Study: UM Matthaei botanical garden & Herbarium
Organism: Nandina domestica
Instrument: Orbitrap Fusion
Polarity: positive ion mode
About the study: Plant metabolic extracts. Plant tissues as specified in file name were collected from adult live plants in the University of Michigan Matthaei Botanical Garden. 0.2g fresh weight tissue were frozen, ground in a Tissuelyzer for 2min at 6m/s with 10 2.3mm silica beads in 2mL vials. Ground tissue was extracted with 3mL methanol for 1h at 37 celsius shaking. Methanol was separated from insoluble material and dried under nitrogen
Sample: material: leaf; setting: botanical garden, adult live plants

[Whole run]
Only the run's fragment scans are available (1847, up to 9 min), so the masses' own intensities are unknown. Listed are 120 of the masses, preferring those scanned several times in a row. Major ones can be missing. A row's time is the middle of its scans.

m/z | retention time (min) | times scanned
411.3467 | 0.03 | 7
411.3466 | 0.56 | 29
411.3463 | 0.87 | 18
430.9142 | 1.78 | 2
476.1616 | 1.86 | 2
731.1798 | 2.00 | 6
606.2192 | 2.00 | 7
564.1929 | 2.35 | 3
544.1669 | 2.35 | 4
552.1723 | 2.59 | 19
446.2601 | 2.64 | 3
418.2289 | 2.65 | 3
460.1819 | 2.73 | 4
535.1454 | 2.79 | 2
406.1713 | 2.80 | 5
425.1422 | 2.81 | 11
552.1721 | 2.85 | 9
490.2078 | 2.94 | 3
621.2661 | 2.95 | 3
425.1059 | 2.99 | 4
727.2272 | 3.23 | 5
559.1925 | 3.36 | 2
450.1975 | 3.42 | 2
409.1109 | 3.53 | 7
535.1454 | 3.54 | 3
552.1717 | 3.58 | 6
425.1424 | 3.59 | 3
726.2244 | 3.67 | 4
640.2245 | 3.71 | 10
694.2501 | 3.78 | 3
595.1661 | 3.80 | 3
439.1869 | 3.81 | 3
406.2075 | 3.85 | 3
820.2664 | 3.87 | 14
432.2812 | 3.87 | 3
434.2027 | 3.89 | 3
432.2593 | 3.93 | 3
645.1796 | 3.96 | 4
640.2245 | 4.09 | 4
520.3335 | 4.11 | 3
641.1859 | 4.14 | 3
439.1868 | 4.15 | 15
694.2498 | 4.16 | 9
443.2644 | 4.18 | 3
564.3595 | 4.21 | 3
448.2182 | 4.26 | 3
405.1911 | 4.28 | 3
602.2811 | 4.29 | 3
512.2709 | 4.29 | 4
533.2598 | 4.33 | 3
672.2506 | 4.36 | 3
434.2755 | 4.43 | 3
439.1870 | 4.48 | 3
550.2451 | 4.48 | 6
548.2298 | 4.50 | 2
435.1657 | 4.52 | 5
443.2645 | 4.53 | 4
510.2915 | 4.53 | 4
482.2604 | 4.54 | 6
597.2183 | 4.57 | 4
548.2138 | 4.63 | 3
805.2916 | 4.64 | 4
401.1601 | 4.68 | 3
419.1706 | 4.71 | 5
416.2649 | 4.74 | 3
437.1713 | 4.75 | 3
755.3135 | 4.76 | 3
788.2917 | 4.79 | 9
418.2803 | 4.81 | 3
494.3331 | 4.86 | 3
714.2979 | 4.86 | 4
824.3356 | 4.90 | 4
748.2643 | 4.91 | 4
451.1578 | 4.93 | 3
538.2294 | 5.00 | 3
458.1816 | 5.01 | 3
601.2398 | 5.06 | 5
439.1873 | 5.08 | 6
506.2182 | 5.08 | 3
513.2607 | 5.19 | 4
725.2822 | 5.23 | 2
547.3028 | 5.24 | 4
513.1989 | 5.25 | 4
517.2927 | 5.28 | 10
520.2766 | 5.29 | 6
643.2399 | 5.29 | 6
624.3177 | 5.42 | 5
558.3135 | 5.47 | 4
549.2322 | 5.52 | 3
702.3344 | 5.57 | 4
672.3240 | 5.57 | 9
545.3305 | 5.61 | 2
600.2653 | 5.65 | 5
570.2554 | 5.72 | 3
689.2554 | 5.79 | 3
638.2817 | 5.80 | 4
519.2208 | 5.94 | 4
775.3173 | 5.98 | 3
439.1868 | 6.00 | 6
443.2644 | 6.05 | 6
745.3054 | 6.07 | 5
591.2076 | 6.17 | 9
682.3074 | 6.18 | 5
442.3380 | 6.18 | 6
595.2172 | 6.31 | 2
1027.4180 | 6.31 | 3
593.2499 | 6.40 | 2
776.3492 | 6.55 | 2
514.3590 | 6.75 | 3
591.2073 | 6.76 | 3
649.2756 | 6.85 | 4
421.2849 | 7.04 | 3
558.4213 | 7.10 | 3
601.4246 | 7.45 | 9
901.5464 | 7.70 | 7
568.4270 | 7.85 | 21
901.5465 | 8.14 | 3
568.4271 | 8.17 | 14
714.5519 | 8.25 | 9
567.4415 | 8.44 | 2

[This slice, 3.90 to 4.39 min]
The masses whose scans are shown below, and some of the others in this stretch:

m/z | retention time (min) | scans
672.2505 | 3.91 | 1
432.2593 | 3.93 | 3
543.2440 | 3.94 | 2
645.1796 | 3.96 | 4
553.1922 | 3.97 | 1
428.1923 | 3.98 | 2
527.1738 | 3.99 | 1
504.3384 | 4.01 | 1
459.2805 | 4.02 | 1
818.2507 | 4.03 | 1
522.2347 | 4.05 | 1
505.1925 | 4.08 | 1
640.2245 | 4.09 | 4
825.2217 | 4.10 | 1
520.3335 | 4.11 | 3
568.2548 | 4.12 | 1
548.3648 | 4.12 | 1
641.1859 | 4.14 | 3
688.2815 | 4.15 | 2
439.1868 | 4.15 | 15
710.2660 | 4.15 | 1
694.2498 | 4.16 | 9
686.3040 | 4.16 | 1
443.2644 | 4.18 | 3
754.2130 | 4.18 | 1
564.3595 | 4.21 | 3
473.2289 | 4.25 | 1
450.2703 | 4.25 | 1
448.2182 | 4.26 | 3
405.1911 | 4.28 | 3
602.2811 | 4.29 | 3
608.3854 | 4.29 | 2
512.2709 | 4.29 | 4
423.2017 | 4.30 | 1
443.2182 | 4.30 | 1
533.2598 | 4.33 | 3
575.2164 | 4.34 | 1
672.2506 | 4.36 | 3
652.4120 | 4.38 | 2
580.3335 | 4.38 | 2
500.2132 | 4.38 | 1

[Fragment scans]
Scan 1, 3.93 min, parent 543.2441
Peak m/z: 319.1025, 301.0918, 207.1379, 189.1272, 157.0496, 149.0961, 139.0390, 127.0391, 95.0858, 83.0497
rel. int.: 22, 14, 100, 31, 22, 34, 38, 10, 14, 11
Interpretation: Fragments: 207.1379 C13H19O2+, 149.0961 C10H13O+, 139.0390 C7H7O3+. The ion is C26H39O12+.

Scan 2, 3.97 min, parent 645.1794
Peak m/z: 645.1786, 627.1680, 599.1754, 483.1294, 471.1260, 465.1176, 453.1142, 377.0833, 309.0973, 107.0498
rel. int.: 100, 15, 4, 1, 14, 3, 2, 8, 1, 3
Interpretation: Likely formula C29H34O15 ([M+Na]+, ion C29H34NaO15+).

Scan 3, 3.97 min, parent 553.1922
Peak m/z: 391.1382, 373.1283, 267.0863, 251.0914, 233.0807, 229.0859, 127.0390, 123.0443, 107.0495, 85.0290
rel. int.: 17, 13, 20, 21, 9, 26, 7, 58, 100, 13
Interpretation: Likely formula C26H32O13 ([M+H]+, ion C26H33O13+).

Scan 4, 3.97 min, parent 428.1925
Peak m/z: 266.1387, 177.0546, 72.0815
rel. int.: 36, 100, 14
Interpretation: Peaks explained: 266.1387 C14H20NO4+, 177.0546 C10H9O3+, 72.0815 C4H10N+. Likely formula C20H29NO9 ([M+H]+, ion C20H30NO9+).

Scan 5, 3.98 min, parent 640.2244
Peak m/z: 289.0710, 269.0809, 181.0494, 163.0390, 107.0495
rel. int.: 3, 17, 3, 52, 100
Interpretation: Fragment formulas: 269.0809 C16H13O4+, 163.0390 C9H7O3+, 107.0495 C7H7O+. Ion formula probably C29H38NO15+.

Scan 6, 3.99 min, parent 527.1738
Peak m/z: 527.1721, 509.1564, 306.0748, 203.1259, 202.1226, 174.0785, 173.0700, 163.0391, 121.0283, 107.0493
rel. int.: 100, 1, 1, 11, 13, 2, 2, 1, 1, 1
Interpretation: Ion formula probably C22H32NaO13+. A better scan would help confirm this.

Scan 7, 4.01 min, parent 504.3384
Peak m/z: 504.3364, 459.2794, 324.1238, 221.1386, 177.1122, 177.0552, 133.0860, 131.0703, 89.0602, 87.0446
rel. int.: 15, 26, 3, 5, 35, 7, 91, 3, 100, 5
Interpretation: Peaks explained: 459.2794 C20H43O11+, 177.1122 C8H17O4+, 133.0860 C6H13O3+, 89.0602 C4H9O2+. [M+NH4]+ of C22H46O11; best candidate, uncertain: CCOCCOCCOCCOCCOCCOCCOCCOCCOCCOCCO. Likely class: Organooxygen compounds.
Candidates for C22H46O11 [M+NH4]+, with the chance of each:
CCOCCOCCOCCOCCOCCOCCOCCOCCOCCOCCO 64%
OCCOCCOCCOCCOCCCCOCCOCCOCCOCCOCCO 3%
something else 33%

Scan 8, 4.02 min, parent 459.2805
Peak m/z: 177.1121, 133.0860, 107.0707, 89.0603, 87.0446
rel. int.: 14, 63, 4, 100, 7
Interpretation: Fragment formulas: 133.0860 C6H13O3+, 89.0603 C4H9O2+. Best structure, with high confidence: decaethylene glycol, OCCOCCOCCOCCOCCOCCOCCOCCOCCOCCO (C20H42O11, [M+H]+). Likely class: Organooxygen compounds.
Candidates for C20H42O11 [M+H]+, with the chance of each:
decaethylene glycol, OCCOCCOCCOCCOCCOCCOCCOCCOCCOCCO 92%
something else 8%

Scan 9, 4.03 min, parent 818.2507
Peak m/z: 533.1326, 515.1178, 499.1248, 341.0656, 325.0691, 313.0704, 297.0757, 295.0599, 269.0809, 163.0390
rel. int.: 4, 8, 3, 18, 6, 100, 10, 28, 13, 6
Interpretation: Ion formula probably C38H44NO19+.
Candidates for C38H40O19 [M+NH4]+, with the chance of each:
2''-O-(6-sinapoylglucosyl)isovitexin, COc1cc(C=CC(=O)OCC2OC(OC3C(c4c(O)cc5oc(-c6ccc(O)cc6)cc(=O)c5c4O)OC(CO)C(O)C3O)C(O)C(O)C2O)cc(OC)c1O 17%
isoscoparin 2''-[6-(E)-feruloylglucoside], COc1cc(C=CC(=O)OCC2OC(OC3C(c4c(O)cc5oc(-c6ccc(O)c(OC)c6)cc(=O)c5c4O)OC(CO)C(O)C3O)C(O)C(O)C2O)ccc1O 12%
COc1cc(C=CC(=O)Oc2ccc(-c3cc(=O)c4c(O)c(C5OC(CO)C(O)C(O)C5OC5OC(CO)C(O)C(O)C5O)c(O)cc4o3)cc2)cc(OC)c1O 11%
6'''-O-Sinapoylsaponarin, COc1cc(C=CC(=O)OCC2OC(Oc3cc4oc(-c5ccc(O)cc5)cc(=O)c4c(O)c3C3OC(CO)C(O)C(O)C3O)C(O)C(O)C2O)cc(OC)c1O 6%
COc1cc(C=CC(=O)OCC2OC(OCC3OC(c4c(O)cc5oc(-c6ccc(O)cc6)cc(=O)c5c4O)C(O)C(O)C3O)C(O)C(O)C2O)cc(OC)c1O 5%
something else 49%

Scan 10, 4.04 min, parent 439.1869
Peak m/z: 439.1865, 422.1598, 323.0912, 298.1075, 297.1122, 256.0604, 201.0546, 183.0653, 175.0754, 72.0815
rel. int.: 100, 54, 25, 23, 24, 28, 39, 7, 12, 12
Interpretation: Fragment formulas: 422.1598 C24H24NO6+, 323.0912 C19H15O5+, 256.0604 C14H10NO4+, 201.0546 C12H9O3+. The ion is C24H27N2O6+.

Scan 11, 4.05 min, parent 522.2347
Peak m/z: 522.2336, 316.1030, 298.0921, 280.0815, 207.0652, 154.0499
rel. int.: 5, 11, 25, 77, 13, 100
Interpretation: The ion is C26H36NO10+. A better scan would help confirm this.

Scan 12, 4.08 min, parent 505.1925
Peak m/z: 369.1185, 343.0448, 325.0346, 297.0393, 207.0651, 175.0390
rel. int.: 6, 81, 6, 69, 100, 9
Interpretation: Assigned ions: 369.1185 C17H21O9+, 207.0651 C11H11O4+, 175.0390 C10H7O3+. Ion formula probably C22H33O13+. Some main peaks are unassigned, so the spectrum may be mixed.

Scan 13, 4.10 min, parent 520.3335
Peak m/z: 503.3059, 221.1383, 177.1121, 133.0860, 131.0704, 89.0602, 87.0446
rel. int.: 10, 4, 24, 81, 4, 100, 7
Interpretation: Level 2: undecaethylene glycol | C22H46O12 | [M+NH4]+ | OCCOCCOCCOCCOCCOCCOCCOCCOCCOCCOCCO

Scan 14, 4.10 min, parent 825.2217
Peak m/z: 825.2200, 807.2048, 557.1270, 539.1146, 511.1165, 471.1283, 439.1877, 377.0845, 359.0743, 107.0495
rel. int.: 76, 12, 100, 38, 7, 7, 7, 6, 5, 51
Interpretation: Likely formula C38H42O19 ([M+Na]+, ion C38H42NaO19+). Another ion of the same compound would help confirm this.

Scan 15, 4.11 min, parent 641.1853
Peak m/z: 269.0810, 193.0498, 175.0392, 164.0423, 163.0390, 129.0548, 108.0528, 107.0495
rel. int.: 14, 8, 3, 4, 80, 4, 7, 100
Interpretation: Ion formula probably C32H33O14+.

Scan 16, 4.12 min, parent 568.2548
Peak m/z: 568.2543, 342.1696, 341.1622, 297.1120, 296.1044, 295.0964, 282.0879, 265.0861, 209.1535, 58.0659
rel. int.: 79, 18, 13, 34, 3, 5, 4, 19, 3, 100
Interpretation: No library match. Candidate ion formulas, none certain: C31H38NO9+, score 0.65; C26H43NNaO9S+, score 0.12. Top candidate: [M+H]+ of C31H37NO9. Small ions: 58.0659 C3H8N+.

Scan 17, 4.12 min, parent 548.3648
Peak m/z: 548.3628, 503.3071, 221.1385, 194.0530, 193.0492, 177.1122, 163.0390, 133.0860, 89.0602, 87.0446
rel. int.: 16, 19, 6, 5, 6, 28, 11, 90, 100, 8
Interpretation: Likely formula C24H50O12 ([M+NH4]+, ion C24H54NO12+). Likely class: Organooxygen compounds.
Candidates for C24H50O12 [M+NH4]+, with the chance of each:
CCOCCOCCOCCOCCOCCOCCOCCOCCOCCOCCOCCO (in silico) 13%
something else 87%

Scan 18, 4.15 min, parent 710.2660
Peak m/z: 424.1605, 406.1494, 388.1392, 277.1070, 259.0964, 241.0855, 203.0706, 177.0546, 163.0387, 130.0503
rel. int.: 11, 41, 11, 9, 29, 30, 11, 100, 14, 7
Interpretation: The ion is C31H45NNaO16+. Another ion of the same compound would help confirm this.

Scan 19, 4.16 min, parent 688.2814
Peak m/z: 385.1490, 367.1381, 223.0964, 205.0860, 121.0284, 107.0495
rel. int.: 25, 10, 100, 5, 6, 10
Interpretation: Fragments: 385.1490 C18H25O9+, 367.1381 C18H23O8+, 223.0964 C12H15O4+. Likely formula C31H42O16 ([M+NH4]+, ion C31H46NO16+).

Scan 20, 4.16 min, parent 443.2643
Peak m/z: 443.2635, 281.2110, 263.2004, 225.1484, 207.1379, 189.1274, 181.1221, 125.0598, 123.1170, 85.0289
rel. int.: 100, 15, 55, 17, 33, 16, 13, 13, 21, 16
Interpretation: Ion formula probably C23H39O8+.

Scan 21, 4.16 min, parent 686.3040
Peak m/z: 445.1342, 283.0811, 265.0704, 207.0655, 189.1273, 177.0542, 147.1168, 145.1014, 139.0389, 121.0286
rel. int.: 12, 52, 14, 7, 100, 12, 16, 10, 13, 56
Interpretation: Ion formula probably C32H48NO15+. A better scan would help confirm this.
Candidates for C32H44O15 [M+NH4]+, with the chance of each:
COc1cc(C2Oc3c(OC)cc(CCCO)cc3C2COC2OC(COC3OC(C)C(O)C(O)C3O)C(O)C(O)C2O)ccc1O 6%
COc1cc(C2Oc3c(OC)cc(CCCOC4OC(CO)C(O)C(O)C4O)cc3C2COC2OC(C)C(O)C(O)C2O)ccc1O 3%
COc1cc(C2Oc3c(OC)cc(CCCO)cc3C2COC2OC(CO)C(O)C(O)C2O)ccc1OC1OC(C)C(O)C(O)C1O (in silico) 3%
something else 88%

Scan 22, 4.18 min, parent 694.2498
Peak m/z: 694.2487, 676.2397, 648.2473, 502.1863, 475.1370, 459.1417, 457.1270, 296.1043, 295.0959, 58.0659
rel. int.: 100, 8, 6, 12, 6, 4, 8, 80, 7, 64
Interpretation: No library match. Candidate ion formulas, none certain: C29H45NO16P+, score 0.85. Top candidate: [M+H]+ of C29H44NO16P. Small ions: 58.0659 C3H8N+.

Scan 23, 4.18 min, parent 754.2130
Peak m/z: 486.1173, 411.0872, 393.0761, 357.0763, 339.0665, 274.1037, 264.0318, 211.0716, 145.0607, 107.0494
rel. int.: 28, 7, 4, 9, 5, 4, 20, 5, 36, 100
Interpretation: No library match. No formula scored well. Small ions: 145.0607 C5H9N2O3+, 107.0494 C7H7O+.

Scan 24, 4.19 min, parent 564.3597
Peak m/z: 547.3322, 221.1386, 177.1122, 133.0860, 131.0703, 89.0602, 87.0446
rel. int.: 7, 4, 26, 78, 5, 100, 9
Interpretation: Assigned product ions: 133.0860 C6H13O3+, 89.0602 C4H9O2+. [M+NH4]+ of dodecaethylene glycol (C24H50O13); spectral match. OCCOCCOCCOCCOCCOCCOCCOCCOCCOCCOCCOCCO

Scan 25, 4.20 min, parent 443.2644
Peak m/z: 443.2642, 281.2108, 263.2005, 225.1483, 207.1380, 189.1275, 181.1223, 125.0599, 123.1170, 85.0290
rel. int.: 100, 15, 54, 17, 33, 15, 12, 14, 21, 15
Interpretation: Ion formula probably C23H39O8+.

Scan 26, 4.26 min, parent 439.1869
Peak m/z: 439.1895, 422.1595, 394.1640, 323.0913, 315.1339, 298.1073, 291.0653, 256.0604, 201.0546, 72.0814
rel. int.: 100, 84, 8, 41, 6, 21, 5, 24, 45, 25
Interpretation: Likely formula C24H26N2O6 ([M+H]+, ion C24H27N2O6+).

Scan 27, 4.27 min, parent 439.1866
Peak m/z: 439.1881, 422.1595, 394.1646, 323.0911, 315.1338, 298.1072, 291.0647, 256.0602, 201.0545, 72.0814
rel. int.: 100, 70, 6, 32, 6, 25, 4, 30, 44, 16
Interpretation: Fragments: 422.1595 C24H24NO6+, 323.0911 C19H15O5+, 201.0545 C12H9O3+. Likely formula C24H26N2O6 ([M+H]+, ion C24H27N2O6+).

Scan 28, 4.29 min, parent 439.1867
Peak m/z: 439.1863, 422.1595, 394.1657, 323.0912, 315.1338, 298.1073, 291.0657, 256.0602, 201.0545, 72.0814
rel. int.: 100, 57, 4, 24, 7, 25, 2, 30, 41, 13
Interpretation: Likely formula C24H26N2O6 ([M+H]+, ion C24H27N2O6+).

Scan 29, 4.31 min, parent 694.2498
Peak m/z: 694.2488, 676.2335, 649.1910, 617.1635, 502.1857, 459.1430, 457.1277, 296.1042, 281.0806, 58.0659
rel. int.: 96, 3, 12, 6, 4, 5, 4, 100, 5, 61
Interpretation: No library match. Candidate ion formulas, none certain: C36H40NO13+, score 0.66. Top candidate: [M+H]+ of C36H39NO13. Neutral losses: C2H7N to 649.1910. Small ions: 58.0659 C3H8N+.

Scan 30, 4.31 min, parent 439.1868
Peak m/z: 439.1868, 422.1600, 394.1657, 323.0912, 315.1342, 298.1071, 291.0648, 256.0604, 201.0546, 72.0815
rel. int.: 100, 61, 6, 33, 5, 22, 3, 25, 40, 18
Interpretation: Likely formula C24H26N2O6 ([M+H]+, ion C24H27N2O6+).

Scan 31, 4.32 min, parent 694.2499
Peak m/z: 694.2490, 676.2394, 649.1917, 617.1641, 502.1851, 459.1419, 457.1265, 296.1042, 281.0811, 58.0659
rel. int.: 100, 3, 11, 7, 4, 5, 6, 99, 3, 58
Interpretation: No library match. Candidate ion formulas, none certain: C36H40NO13+, score 0.81. Top candidate: [M+H]+ of C36H39NO13. Neutral losses: C2H7N to 649.1917. Small ions: 58.0659 C3H8N+.

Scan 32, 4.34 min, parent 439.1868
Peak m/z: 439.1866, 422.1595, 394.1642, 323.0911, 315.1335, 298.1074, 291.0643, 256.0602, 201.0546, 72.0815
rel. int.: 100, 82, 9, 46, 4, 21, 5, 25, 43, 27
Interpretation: Likely formula C24H26N2O6 ([M+H]+, ion C24H27N2O6+).

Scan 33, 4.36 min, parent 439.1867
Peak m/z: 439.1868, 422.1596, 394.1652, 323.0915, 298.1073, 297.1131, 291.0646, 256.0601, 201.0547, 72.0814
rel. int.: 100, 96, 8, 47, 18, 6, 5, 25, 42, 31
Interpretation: Likely formula C24H26N2O6 ([M+H]+, ion C24H27N2O6+).

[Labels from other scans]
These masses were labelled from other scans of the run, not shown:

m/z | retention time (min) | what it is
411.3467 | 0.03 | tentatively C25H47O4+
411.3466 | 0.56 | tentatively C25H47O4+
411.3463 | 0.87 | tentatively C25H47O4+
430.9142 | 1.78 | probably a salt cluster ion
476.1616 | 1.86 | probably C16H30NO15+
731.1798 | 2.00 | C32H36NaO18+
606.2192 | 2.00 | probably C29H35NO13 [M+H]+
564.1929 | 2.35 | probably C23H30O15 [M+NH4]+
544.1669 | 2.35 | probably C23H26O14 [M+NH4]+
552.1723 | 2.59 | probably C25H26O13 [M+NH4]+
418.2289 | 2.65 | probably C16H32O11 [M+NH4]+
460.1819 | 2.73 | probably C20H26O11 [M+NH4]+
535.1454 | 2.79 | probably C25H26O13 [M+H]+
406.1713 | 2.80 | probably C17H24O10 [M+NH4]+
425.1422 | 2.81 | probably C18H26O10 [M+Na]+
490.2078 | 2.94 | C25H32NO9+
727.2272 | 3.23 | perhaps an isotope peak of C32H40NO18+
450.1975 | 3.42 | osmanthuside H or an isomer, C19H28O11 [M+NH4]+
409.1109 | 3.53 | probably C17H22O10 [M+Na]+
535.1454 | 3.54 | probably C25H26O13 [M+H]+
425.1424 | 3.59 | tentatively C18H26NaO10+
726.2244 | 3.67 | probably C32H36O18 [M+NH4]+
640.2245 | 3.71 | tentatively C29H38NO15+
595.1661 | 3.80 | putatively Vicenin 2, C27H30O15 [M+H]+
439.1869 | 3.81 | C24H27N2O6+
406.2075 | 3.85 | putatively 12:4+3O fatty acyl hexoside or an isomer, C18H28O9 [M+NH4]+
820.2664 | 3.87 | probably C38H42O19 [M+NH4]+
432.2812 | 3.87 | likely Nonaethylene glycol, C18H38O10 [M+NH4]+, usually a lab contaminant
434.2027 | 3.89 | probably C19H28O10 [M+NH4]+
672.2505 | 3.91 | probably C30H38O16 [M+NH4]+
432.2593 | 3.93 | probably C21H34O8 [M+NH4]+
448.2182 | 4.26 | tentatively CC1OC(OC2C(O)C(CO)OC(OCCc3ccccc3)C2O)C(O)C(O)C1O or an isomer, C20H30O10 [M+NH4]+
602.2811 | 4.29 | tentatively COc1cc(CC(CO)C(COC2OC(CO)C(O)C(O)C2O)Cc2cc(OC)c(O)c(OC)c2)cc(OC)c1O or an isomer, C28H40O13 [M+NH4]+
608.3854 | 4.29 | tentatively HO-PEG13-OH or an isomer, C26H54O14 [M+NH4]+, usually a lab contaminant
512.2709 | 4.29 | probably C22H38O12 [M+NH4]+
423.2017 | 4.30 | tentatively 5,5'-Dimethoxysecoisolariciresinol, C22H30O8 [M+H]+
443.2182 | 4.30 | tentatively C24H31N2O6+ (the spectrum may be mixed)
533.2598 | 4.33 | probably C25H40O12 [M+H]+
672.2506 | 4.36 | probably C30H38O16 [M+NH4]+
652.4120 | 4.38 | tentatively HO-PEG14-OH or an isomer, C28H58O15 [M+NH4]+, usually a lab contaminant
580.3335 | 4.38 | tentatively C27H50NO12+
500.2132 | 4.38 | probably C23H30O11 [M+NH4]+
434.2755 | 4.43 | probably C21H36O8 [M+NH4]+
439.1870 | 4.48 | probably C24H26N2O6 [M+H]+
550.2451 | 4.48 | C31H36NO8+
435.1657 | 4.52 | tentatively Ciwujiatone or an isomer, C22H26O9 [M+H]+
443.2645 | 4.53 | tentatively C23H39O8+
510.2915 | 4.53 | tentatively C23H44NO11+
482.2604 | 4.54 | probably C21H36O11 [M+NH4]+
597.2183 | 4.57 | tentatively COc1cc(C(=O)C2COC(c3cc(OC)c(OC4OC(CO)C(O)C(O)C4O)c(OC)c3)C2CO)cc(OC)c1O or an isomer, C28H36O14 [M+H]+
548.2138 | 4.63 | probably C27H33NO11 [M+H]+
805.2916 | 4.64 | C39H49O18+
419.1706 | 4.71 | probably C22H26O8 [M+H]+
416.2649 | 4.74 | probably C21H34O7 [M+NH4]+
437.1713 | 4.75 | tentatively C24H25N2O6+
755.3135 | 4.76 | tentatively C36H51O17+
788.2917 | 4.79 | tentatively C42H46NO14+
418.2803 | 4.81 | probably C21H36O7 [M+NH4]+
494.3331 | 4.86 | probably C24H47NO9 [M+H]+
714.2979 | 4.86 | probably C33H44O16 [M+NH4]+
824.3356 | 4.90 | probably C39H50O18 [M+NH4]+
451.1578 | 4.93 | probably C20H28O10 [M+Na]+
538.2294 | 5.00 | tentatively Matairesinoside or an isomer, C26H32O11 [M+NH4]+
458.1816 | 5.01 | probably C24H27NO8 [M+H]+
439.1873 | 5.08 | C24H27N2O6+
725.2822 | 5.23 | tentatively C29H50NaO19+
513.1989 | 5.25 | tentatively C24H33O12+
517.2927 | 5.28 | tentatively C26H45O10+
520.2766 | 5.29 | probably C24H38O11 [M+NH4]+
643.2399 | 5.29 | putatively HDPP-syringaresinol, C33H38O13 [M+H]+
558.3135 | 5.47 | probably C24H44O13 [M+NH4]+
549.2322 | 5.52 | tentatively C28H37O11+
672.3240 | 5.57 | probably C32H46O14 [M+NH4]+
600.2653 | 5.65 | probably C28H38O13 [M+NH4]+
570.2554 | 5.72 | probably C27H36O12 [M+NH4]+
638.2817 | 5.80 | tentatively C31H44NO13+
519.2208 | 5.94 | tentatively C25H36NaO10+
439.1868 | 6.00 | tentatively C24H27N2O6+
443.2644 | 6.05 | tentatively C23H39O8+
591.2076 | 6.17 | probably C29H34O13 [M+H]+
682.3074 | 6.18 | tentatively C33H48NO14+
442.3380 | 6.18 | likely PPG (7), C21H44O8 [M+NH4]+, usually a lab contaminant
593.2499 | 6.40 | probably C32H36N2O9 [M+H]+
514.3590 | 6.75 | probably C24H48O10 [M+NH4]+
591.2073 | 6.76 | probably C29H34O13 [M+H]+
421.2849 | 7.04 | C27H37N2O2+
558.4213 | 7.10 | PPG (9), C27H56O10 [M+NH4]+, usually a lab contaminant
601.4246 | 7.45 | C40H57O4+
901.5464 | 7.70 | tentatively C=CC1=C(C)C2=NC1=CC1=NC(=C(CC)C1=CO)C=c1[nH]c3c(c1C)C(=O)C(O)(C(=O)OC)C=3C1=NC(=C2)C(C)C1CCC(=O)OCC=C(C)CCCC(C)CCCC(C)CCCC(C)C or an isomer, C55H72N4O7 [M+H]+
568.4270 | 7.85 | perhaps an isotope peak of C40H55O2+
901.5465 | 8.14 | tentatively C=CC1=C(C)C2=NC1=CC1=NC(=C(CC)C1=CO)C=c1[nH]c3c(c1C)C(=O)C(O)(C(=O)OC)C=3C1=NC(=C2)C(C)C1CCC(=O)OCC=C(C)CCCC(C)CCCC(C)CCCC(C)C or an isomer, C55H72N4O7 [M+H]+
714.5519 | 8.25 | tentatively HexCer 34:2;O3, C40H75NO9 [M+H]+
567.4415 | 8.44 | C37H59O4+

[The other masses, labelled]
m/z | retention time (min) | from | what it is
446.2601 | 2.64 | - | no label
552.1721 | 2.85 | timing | probably [M+NH4]+ of the molecule that gives 535.1454 (C25H26O13)
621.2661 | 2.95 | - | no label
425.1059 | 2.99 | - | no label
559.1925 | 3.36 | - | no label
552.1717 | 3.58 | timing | probably [M+NH4]+ of the molecule that gives 535.1454 (C25H26O13)
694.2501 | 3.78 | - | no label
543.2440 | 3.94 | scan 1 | C26H39O12+
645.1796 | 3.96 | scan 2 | probably C29H34O15 [M+Na]+
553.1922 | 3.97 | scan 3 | probably C26H32O13 [M+H]+
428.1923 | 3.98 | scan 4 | probably C20H29NO9 [M+H]+
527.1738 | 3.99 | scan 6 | tentatively C22H32NaO13+
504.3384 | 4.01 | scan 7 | tentatively CCOCCOCCOCCOCCOCCOCCOCCOCCOCCOCCO, C22H46O11 [M+NH4]+, usually a lab contaminant
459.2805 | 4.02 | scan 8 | decaethylene glycol, C20H42O11 [M+H]+, usually a lab contaminant
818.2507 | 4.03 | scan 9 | tentatively C38H44NO19+
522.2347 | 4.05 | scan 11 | probably C26H36NO10+
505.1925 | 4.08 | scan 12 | tentatively C22H33O13+ (the spectrum may be mixed)
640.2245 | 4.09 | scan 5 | tentatively C29H38NO15+
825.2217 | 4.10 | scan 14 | probably C38H42O19 [M+Na]+
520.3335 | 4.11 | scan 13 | putatively undecaethylene glycol, C22H46O12 [M+NH4]+, usually a lab contaminant
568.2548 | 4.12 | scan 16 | no label
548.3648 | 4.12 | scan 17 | probably C24H50O12 [M+NH4]+
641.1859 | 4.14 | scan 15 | tentatively C32H33O14+
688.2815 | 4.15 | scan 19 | probably C31H42O16 [M+NH4]+
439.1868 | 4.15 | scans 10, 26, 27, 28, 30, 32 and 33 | probably C24H26N2O6 [M+H]+
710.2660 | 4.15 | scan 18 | probably C31H45NNaO16+
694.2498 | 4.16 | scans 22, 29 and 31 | no label
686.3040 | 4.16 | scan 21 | tentatively C32H48NO15+
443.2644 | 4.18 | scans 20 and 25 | tentatively C23H39O8+
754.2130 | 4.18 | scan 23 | no label
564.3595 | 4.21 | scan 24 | putatively dodecaethylene glycol, C24H50O13 [M+NH4]+, usually a lab contaminant
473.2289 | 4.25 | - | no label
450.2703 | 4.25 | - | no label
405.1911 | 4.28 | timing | probably [M+H-H2O]+ of the molecule that gives 423.2017 (tentatively 5,5'-Dimethoxysecoisolariciresinol)
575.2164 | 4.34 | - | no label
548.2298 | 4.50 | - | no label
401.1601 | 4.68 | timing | probably [M+H-H2O]+ of the molecule that gives 419.1706 (C22H26O8)
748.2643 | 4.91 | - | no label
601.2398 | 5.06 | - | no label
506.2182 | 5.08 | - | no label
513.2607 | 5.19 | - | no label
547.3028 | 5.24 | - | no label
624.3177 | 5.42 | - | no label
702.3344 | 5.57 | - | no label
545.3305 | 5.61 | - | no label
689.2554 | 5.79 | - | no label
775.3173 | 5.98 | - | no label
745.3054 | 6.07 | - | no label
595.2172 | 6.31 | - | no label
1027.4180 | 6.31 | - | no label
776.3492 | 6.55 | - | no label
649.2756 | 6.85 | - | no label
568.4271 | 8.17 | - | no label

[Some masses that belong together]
- At 2.79 min, 2 masses probably come from one molecule, C25H26O13: 535.1454 [M+H]+ and 552.1721 [M+NH4]+.
- At 3.54 min, 2 masses probably come from one molecule, C25H26O13: 535.1454 [M+H]+ and 552.1717 [M+NH4]+.
- At 4.30 min, 2 masses probably come from one molecule, tentatively 5,5'-Dimethoxysecoisolariciresinol (C22H30O8): 423.2017 [M+H]+ and 405.1911 [M+H-H2O]+.
- At 4.71 min, 2 masses probably come from one molecule, C22H26O8: 419.1706 [M+H]+ and 401.1601 [M+H-H2O]+.